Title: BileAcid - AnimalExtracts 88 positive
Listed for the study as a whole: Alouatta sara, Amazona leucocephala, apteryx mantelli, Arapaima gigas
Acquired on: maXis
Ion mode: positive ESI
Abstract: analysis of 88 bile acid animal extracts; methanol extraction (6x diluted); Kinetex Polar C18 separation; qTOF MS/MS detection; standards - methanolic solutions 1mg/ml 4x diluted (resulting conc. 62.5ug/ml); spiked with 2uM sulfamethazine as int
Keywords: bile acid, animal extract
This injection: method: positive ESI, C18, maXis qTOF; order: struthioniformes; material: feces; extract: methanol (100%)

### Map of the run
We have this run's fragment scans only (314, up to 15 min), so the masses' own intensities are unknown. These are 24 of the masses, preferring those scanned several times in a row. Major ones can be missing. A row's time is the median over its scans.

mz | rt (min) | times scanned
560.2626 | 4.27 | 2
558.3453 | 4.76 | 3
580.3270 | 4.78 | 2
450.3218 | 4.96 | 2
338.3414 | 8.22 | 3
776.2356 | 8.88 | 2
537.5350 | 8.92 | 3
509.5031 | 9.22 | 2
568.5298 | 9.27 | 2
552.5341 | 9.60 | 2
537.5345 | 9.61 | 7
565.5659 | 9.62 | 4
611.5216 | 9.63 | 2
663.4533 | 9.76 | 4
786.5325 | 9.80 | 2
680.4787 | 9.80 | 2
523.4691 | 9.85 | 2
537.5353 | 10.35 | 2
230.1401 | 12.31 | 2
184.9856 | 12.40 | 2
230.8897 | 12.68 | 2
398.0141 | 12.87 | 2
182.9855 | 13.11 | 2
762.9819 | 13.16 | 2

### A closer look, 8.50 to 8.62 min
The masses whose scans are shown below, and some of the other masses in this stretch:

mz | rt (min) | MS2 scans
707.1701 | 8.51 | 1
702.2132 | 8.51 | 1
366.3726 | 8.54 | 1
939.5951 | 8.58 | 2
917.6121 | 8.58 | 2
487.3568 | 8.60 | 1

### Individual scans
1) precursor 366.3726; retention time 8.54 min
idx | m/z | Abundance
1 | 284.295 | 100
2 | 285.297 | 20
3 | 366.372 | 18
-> Tentatively N-cyclohexyloctadecanamide, CCCCCCCCCCCCCCCCCC(=O)NC1CCCCC1 or a related isomer (C24H47NO, [M+H]+). A better scan would help confirm this. (p = 0.60).
Fragment ions:
284.295 C18H38NO+ (loss of C6H10)
366.372 C24H48NO+ precursor

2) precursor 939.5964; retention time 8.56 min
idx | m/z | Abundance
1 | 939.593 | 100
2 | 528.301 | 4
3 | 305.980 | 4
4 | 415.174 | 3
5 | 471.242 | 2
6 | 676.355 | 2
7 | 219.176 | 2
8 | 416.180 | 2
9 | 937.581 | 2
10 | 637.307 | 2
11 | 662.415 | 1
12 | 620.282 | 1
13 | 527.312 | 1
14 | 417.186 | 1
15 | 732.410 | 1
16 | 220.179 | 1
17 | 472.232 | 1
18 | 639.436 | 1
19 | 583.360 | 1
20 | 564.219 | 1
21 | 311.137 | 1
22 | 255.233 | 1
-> Tentatively CC(C)(C)c1cc(CCC(=O)OCC(CO)(COC(=O)CCc2cc(C(C)(C)C)c(O)c(C(C)(C)C)c2)COC(=O)CCc2cc(C(C)(C)C)c(O)c(C(C)(C)C)c2)cc(C(C)(C)C)c1O (C56H84O10, [M+Na]+). Another ion of the same compound would help confirm this. (p = 0.67).
Fragment ions:
255.233 C16H31O2+
416.180 C21H29NaO7+•
417.186 C30H25O2+
472.232 C23H36O10+•
527.312 C33H44NaO4+
639.436 C41H60NaO4+
676.355 C38H53NaO9+•
939.593 C56H84NaO10+ precursor

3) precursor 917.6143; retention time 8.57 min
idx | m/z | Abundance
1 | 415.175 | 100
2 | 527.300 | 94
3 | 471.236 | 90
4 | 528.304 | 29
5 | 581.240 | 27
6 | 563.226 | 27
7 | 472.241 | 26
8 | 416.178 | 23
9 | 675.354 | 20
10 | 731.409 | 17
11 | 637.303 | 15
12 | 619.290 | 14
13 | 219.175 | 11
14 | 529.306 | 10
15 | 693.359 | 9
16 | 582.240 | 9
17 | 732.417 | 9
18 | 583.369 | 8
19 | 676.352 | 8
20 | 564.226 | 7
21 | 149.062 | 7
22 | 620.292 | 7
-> Elutes with scan 2, and together they fit one molecule, C56H84O10, as [M+Na]+ there and [M+H]+ here. Tentatively CC(C)(C)c1cc(CCC(=O)OCC(CO)(COC(=O)CCc2cc(C(C)(C)C)c(O)c(C(C)(C)C)c2)COC(=O)CCc2cc(C(C)(C)C)c(O)c(C(C)(C)C)c2)cc(C(C)(C)C)c1O (C56H84O10, [M+H]+). A better scan would help confirm this. (p = 0.68).
Fragment ions:
219.175 C15H23O+
415.175 C23H27O7+
471.236 C27H35O7+
527.300 C31H43O7+
563.226 C32H35O9+
581.240 C32H37O10+
619.290 C36H43O9+
675.354 C40H51O9+
Ranked candidates for C56H84O10 [M+H]+:
CC(C)(C)c1cc(CCC(=O)OCC(CO)(COC(=O)CCc2cc(C(C)(C)C)c(O)c(C(C)(C)C)c2)COC(=O)CCc2cc(C(C)(C)C)c(O)c(C(C)(C)C)c2)cc(C(C)(C)C)c1O, p=0.68
something else, p=0.32

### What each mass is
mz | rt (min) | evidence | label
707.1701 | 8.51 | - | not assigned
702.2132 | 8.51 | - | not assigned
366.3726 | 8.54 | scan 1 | tentatively N-cyclohexyloctadecanamide or an isomer, C24H47NO [M+H]+, usually a lab contaminant
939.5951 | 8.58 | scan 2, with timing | probably [M+Na]+ of the molecule that gives 917.6121 (C56H84O10), usually a lab contaminant
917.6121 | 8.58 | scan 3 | tentatively CC(C)(C)c1cc(CCC(=O)OCC(CO)(COC(=O)CCc2cc(C(C)(C)C)c(O)c(C(C)(C)C)c2)COC(=O)CCc2cc(C(C)(C)C)c(O)c(C(C)(C)C)c2)cc(C(C)(C)C)c1O, C56H84O10 [M+H]+, usually a lab contaminant
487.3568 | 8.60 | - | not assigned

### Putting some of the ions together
- At 8.58 min, 2 masses probably come from one molecule, tentatively CC(C)(C)c1cc(CCC(=O)OCC(CO)(COC(=O)CCc2cc(C(C)(C)C)c(O)c(C(C)(C)C)c2)COC(=O)CCc2cc(C(C)(C)C)c(O)c(C(C)(C)C)c2)cc(C(C)(C)C)c1O (C56H84O10), usually a lab contaminant: 917.6121 [M+H]+ and 939.5951 [M+Na]+.